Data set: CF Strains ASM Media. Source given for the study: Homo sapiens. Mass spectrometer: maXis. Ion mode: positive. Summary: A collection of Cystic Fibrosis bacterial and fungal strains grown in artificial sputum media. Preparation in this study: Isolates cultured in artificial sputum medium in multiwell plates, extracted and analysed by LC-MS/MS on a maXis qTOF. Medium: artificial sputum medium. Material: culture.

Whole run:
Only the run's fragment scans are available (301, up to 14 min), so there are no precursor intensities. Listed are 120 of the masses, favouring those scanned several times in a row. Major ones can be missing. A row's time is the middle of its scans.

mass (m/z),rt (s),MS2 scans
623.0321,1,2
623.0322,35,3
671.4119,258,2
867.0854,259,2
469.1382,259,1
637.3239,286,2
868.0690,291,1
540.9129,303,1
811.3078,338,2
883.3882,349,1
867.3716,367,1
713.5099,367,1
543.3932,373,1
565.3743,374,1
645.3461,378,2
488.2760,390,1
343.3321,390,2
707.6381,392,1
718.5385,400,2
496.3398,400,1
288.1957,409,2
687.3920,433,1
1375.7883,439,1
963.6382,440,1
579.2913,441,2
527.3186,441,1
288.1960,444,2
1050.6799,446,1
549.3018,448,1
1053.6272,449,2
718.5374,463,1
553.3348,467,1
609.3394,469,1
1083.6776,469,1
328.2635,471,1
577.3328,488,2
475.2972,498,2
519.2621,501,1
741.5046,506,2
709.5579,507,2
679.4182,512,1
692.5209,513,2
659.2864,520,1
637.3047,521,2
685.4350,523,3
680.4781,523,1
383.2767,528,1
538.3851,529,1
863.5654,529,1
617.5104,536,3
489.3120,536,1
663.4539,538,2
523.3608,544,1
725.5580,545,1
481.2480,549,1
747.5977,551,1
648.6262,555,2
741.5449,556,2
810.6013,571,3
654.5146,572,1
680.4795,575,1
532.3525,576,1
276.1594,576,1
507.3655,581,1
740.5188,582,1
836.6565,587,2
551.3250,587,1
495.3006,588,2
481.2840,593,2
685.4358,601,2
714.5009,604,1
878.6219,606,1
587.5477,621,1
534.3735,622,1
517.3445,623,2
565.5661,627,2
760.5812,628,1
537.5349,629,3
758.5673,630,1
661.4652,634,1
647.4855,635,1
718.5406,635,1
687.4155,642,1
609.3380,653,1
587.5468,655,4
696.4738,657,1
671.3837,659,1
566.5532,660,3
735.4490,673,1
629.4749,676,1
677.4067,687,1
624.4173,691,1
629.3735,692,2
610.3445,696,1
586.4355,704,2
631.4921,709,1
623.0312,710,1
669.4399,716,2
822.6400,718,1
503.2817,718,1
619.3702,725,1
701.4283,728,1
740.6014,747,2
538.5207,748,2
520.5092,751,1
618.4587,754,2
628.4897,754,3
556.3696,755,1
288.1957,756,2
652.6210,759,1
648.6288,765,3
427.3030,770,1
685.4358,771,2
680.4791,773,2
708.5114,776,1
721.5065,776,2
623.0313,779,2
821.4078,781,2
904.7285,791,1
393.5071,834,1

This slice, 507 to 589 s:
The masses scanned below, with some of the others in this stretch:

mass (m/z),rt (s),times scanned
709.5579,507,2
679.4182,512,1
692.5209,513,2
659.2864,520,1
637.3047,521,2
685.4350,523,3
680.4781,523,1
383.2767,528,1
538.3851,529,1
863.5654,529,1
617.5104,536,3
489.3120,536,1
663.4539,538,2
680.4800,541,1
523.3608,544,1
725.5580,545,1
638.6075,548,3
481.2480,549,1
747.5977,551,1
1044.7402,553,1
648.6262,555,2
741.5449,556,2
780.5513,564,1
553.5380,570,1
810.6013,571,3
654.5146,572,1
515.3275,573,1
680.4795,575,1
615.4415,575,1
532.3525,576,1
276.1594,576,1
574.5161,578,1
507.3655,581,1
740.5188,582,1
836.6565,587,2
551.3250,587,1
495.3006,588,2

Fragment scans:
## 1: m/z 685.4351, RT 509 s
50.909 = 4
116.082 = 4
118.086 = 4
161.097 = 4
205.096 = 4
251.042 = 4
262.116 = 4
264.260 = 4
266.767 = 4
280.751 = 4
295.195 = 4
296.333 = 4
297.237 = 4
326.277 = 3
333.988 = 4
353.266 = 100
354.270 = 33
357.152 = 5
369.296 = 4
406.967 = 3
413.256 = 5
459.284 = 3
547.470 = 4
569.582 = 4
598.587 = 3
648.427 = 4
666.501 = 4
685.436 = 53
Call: Ion formula probably C42H63NaO4P+. Another ion of the same compound would help confirm this.

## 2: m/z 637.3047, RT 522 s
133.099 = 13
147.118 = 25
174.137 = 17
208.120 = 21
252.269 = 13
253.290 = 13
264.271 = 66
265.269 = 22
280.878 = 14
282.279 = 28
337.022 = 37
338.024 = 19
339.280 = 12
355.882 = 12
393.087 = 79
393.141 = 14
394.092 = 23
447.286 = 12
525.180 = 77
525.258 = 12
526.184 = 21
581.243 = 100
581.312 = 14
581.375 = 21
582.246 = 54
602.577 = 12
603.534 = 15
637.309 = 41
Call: Ion formula probably C23H46N6NaO13+. This scan alone may not settle the call. (p = 0.74).
Fragment ions:
  m/z 637.309 precursor
  m/z 581.243 C19H38N6NaO13+ (C4H8 lost)
  m/z 525.180 C15H30N6NaO13+
  m/z 393.141 C16H25O11+
  m/z 282.279 C18H36NO+
  m/z 253.290 C18H37+
  m/z 252.269 C17H34N+
  m/z 147.118 C11H15+

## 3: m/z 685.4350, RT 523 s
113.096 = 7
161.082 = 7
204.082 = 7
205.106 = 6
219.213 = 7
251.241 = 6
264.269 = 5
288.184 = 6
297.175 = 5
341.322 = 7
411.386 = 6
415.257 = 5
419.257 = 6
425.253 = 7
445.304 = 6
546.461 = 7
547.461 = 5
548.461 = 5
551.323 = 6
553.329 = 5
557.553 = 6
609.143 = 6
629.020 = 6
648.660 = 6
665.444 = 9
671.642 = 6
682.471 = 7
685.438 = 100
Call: Ion formula probably C42H63NaO4P+. Another ion of the same compound would help confirm this.

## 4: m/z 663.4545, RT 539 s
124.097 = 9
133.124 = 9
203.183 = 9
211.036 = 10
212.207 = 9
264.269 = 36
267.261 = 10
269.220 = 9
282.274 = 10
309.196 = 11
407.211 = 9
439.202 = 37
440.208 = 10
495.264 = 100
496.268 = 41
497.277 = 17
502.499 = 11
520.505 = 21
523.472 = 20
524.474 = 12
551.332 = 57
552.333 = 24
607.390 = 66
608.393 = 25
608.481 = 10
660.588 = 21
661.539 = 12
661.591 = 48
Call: [M+H]+ of C42H63O4P; best candidate, uncertain: Tris(2,4-di-tert-butylphenyl)phosphate, CC(C)(C)c1ccc(OP(=O)(Oc2ccc(C(C)(C)C)cc2C(C)(C)C)Oc2ccc(C(C)(C)C)cc2C(C)(C)C)c(C(C)(C)C)c1. (p = 0.54). Likely class: Organic phosphoric acids and derivatives.
Fragment ions:
  m/z 607.390 C38H56O4P+ (C4H8 lost)
  m/z 551.332 C34H48O4P+
  m/z 495.264 C30H40O4P+
  m/z 439.202 C26H32O4P+
Chance of each structure for C42H63O4P [M+H]+:
  Tris(2,4-di-tert-butylphenyl)phosphate, CC(C)(C)c1ccc(OP(=O)(Oc2ccc(C(C)(C)C)cc2C(C)(C)C)Oc2ccc(C(C)(C)C)cc2C(C)(C)C)c(C(C)(C)C)c1 (0.54)
  tris(2,6-ditert-butylphenyl) phosphate, CC(C)(C)c1cccc(C(C)(C)C)c1OP(=O)(Oc1c(C(C)(C)C)cccc1C(C)(C)C)Oc1c(C(C)(C)C)cccc1C(C)(C)C (0.09)
  tris(2,5-ditert-butylphenyl) phosphate, CC(C)(C)c1ccc(C(C)(C)C)c(OP(=O)(Oc2cc(C(C)(C)C)ccc2C(C)(C)C)Oc2cc(C(C)(C)C)ccc2C(C)(C)C)c1 (0.03)
  not listed (0.34)

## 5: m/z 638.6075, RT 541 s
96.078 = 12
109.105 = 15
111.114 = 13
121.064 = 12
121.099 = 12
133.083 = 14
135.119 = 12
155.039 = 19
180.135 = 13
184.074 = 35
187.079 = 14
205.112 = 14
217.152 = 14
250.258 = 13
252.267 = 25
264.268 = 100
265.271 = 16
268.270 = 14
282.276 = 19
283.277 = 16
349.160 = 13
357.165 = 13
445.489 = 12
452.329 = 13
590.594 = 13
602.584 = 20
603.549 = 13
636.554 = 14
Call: Neutral losses: 2 H2O to 602.584. Ranked ion formulas (unconfirmed): C40H80NO4+ 0.36. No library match.

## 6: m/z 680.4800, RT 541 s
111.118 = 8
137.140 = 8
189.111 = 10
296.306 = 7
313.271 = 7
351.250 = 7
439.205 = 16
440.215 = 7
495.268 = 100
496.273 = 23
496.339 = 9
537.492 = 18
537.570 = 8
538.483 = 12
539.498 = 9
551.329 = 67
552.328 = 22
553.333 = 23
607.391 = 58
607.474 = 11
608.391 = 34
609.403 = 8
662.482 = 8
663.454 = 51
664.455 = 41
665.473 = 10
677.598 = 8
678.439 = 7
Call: Appears at about the same time as scan 4, and the two masses fit one molecule, C42H63O4P, as [M+H]+ there and [M+NH4]+ here. So this ion is probably C42H67NO4P+.
Fragment ions:
  m/z 663.454 C42H64O4P+ (NH3 lost)
  m/z 609.403 C38H58O4P+ (C4H9N lost)
  m/z 608.391 C37H55NO4P+ (C5H12 lost)
  m/z 607.391 C38H56O4P+ (C4H11N lost)
  m/z 552.328 C33H47NO4P+
  m/z 551.329 C34H48O4P+
  m/z 495.268 C30H40O4P+
  m/z 439.205 C26H32O4P+
  m/z 111.118 C8H15+

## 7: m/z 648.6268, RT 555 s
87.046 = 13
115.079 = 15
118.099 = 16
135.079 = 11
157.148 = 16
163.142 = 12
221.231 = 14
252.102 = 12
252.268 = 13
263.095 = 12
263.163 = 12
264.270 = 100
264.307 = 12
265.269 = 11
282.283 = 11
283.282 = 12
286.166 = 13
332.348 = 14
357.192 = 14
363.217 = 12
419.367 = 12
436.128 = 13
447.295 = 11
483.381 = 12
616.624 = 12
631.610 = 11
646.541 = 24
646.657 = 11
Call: A weak lead: Cer 42:1;O3, C42H83NO4, [M+H-H2O]+. Some main peaks are unassigned, so the spectrum may be mixed.

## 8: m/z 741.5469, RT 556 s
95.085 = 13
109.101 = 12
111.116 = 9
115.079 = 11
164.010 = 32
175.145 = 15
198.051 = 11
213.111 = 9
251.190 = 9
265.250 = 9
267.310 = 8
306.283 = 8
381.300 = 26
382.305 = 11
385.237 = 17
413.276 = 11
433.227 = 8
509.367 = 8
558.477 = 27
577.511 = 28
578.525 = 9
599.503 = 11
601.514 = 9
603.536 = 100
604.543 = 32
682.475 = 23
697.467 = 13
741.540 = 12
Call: Neutral losses: C3H9N to 682.475. Fragments with one fitting formula: 111.116 C8H15+, 95.085 C7H11+. Formula: undetermined. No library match.

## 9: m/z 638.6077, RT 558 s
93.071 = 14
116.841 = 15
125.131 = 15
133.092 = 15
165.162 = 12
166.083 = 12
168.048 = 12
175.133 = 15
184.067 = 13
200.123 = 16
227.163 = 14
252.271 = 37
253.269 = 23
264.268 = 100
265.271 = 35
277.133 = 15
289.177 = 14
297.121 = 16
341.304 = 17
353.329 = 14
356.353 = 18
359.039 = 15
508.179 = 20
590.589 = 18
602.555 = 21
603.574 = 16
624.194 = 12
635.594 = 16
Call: Ion formula probably C40H80NO4+.

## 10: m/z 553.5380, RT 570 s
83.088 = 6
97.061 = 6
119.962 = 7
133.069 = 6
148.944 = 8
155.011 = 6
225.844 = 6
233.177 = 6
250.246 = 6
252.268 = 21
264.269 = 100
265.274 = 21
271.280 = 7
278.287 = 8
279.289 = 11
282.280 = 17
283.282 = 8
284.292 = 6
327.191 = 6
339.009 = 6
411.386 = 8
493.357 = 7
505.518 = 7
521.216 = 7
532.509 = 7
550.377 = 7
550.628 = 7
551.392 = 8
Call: A weak lead: Cer 35:1;O2, C35H69NO3, [M+H]+. What was isolated is the M+1 isotope of that ion. (p = 0.60)

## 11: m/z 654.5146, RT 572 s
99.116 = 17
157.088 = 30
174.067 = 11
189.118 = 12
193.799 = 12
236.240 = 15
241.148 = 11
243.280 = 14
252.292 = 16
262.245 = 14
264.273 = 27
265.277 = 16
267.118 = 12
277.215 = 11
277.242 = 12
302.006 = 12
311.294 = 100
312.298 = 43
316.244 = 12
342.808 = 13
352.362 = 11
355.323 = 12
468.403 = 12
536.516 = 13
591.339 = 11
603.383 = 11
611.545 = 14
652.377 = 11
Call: Ion formula probably C34H72NO10+. This scan alone may not settle the call. Some main peaks are unassigned, so the spectrum may be mixed.

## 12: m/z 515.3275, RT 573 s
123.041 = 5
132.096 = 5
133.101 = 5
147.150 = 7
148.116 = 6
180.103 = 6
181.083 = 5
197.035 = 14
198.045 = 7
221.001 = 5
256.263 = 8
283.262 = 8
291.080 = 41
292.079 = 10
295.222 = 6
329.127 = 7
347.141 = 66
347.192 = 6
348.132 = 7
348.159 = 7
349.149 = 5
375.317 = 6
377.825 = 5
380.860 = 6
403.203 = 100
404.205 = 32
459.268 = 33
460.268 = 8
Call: C31H48O4P+; most likely C31H47O4P as [M+H]+. No structure assigned. (p = 0.85).
Fragment ions:
  m/z 459.268 C27H40O4P+ (C4H8 lost)
  m/z 403.203 C23H32O4P+
  m/z 347.141 C19H24O4P+
  m/z 291.080 C15H16O4P+
  m/z 221.001 C10H6O4P+
  m/z 197.035 C9H10O3P+
  m/z 133.101 C10H13+
Chance of each structure for C31H47O4P [M+H]+:
  CC(=O)CP(=O)(Oc1ccc(C(C)(C)C)cc1C(C)(C)C)Oc1ccc(C(C)(C)C)cc1C(C)(C)C (in silico) (0.06)
  CC(C)(C)c1cc2c(c(C(C)(C)C)c1)OP(=O)(O)Oc1c(cc(C(C)(C)C)cc1C(C)(C)C)CCC2 (0.06)
  not listed (0.88)

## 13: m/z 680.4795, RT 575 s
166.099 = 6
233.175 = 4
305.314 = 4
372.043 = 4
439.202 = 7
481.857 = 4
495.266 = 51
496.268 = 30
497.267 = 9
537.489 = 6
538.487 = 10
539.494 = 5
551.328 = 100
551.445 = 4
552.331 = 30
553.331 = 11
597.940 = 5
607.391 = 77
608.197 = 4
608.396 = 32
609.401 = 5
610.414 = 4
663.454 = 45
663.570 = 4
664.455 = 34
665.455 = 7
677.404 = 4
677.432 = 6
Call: Ion formula probably C42H67NO4P+. (p = 0.86). Likely class: Organic phosphoric acids and derivatives.
Fragment ions:
  m/z 664.455 C41H63NO4P+ (CH4 lost)
  m/z 663.454 C42H64O4P+ (NH3 lost)
  m/z 607.391 C38H56O4P+ (C4H11N lost)
  m/z 551.328 C34H48O4P+
  m/z 495.266 C30H40O4P+
  m/z 439.202 C26H32O4P+

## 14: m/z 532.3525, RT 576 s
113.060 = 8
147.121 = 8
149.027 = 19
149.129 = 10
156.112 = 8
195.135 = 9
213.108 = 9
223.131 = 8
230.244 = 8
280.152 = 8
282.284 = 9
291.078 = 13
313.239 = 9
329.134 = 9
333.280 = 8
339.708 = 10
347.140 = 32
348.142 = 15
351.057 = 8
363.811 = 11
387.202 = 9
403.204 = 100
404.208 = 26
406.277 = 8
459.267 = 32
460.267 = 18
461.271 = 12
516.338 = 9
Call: Elutes with scan 12, and together they fit one molecule, C31H47O4P, as [M+H]+ there and [M+NH4]+ here. Without that clue: Ion formula probably C33H46N3O3+. This scan alone may not settle the call. (p = 0.88).
Fragment ions:
  m/z 459.267 C29H35N2O3+ (C4H11N lost)
  m/z 406.277 C27H36NO2+
  m/z 403.204 C25H27N2O3+
  m/z 347.140 C21H19N2O3+
  m/z 333.280 C22H37O2+
  m/z 291.078 C17H11N2O3+
  m/z 156.112 C7H14N3O+
  m/z 149.129 C6H17N2O2+
  m/z 113.060 C6H9O2+

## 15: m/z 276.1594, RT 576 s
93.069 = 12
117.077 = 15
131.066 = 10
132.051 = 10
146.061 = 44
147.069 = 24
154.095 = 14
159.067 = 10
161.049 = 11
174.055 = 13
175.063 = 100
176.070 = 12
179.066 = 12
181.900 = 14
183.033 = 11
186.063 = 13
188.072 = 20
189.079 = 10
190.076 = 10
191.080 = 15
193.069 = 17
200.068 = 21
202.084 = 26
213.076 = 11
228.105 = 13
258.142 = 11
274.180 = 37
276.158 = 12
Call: C16H22NO3+; most likely C16H21NO3 as [M+H]+. No structure assigned. (p = 0.89).
Fragment ions:
  m/z 276.158 precursor
  m/z 188.072 C11H10NO2+ (C5H12O lost)
  m/z 176.070 C10H10NO2+
  m/z 174.055 C10H8NO2+
  m/z 146.061 C9H8NO+
  m/z 93.069 C7H9+
Chance of each structure for C16H21NO3 [M+H]+:
  3-hydroxy-2-(7-hydroxyheptyl)-1H-quinolin-4-one, OCCCCCCCc1nc2ccccc2c(O)c1O (in silico) (0.09)
  CCCC(O)CCCc1nc2ccccc2c(O)c1O (in silico) (0.04)
  not listed (0.87)

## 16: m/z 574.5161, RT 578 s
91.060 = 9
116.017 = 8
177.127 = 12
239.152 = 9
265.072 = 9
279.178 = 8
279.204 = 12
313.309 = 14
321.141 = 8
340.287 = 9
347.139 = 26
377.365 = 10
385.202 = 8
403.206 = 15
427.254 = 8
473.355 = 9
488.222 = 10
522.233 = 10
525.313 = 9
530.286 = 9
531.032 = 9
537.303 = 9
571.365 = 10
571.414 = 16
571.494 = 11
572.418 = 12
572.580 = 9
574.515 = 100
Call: Ion formula probably C35H69NNaO3+. Another ion of the same compound would help confirm this.

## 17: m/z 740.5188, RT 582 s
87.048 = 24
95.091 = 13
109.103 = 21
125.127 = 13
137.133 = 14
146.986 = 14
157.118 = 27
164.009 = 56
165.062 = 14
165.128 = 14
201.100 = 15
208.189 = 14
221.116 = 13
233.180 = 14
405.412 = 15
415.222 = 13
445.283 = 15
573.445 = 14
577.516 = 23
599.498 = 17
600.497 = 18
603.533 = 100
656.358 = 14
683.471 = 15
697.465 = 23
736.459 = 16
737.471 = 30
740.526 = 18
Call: Ion formula probably C41H75NO8P+. This scan alone may not settle the call. (p = 0.72).
Fragment ions:
  m/z 740.526 precursor
  m/z 683.471 C38H68O8P+ (C3H7N lost)
  m/z 603.533 C39H71O4+
  m/z 600.497 C38H66NO4+
  m/z 577.516 C37H69O4+
  m/z 573.445 C36H62O3P+
  m/z 415.222 C21H36O6P+
  m/z 405.412 C28H53O+
  m/z 221.116 C13H17O3+
  m/z 165.128 C11H17O+
  m/z 137.133 C10H17+

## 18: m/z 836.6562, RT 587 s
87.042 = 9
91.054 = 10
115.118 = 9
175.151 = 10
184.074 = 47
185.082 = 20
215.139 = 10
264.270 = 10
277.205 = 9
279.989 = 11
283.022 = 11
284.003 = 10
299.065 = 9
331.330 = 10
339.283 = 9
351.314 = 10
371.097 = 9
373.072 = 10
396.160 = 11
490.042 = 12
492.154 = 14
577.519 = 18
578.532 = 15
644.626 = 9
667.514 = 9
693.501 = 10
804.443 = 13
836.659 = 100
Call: Ion formula probably C49H91NO7P+. This scan alone may not settle the call.

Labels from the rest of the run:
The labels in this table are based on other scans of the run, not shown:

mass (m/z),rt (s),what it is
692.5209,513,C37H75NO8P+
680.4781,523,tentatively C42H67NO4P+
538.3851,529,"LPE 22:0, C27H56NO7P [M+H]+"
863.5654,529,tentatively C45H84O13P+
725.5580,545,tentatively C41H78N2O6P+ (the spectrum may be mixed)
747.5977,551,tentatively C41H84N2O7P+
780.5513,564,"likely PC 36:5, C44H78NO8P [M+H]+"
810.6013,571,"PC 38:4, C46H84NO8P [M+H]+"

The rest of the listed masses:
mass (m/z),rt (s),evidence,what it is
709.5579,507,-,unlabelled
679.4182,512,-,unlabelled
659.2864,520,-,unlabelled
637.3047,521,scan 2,tentatively C23H46N6NaO13+
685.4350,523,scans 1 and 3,tentatively C42H63NaO4P+
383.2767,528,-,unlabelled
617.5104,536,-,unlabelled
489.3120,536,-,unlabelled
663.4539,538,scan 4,"tentatively Tris(2,4-di-tert-butylphenyl)phosphate, C42H63O4P [M+H]+, usually a lab contaminant"
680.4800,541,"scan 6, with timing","probably [M+NH4]+ of the molecule that gives 663.4539 (tentatively Tris(2,4-di-tert-butylphenyl)phosphate), usually a lab contaminant"
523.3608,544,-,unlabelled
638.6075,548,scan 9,tentatively C40H80NO4+
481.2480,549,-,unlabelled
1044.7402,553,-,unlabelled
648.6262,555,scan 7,"tentatively Cer 42:1;O3, C42H83NO4 [M+H-H2O]+ (the spectrum may be mixed)"
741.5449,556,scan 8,unlabelled
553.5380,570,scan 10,perhaps an isotope peak of C35H70NO3+
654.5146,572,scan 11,tentatively C34H72NO10+ (the spectrum may be mixed)
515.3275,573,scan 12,probably C31H47O4P [M+H]+
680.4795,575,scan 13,tentatively C42H67NO4P+
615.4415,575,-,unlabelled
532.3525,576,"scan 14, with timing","tentatively C33H46N3O3+, though it may just be [M+NH4]+ of the molecule that gives 515.3275 (C31H47O4P)"
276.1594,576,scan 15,probably C16H21NO3 [M+H]+
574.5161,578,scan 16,tentatively C35H69NNaO3+
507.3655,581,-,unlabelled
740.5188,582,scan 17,tentatively C41H75NO8P+
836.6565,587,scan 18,tentatively C49H91NO7P+
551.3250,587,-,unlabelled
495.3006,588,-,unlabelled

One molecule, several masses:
- At 538 s, 2 masses probably come from one molecule, tentatively Tris(2,4-di-tert-butylphenyl)phosphate (C42H63O4P), usually a lab contaminant: 663.4539 [M+H]+ and 680.4800 [M+NH4]+.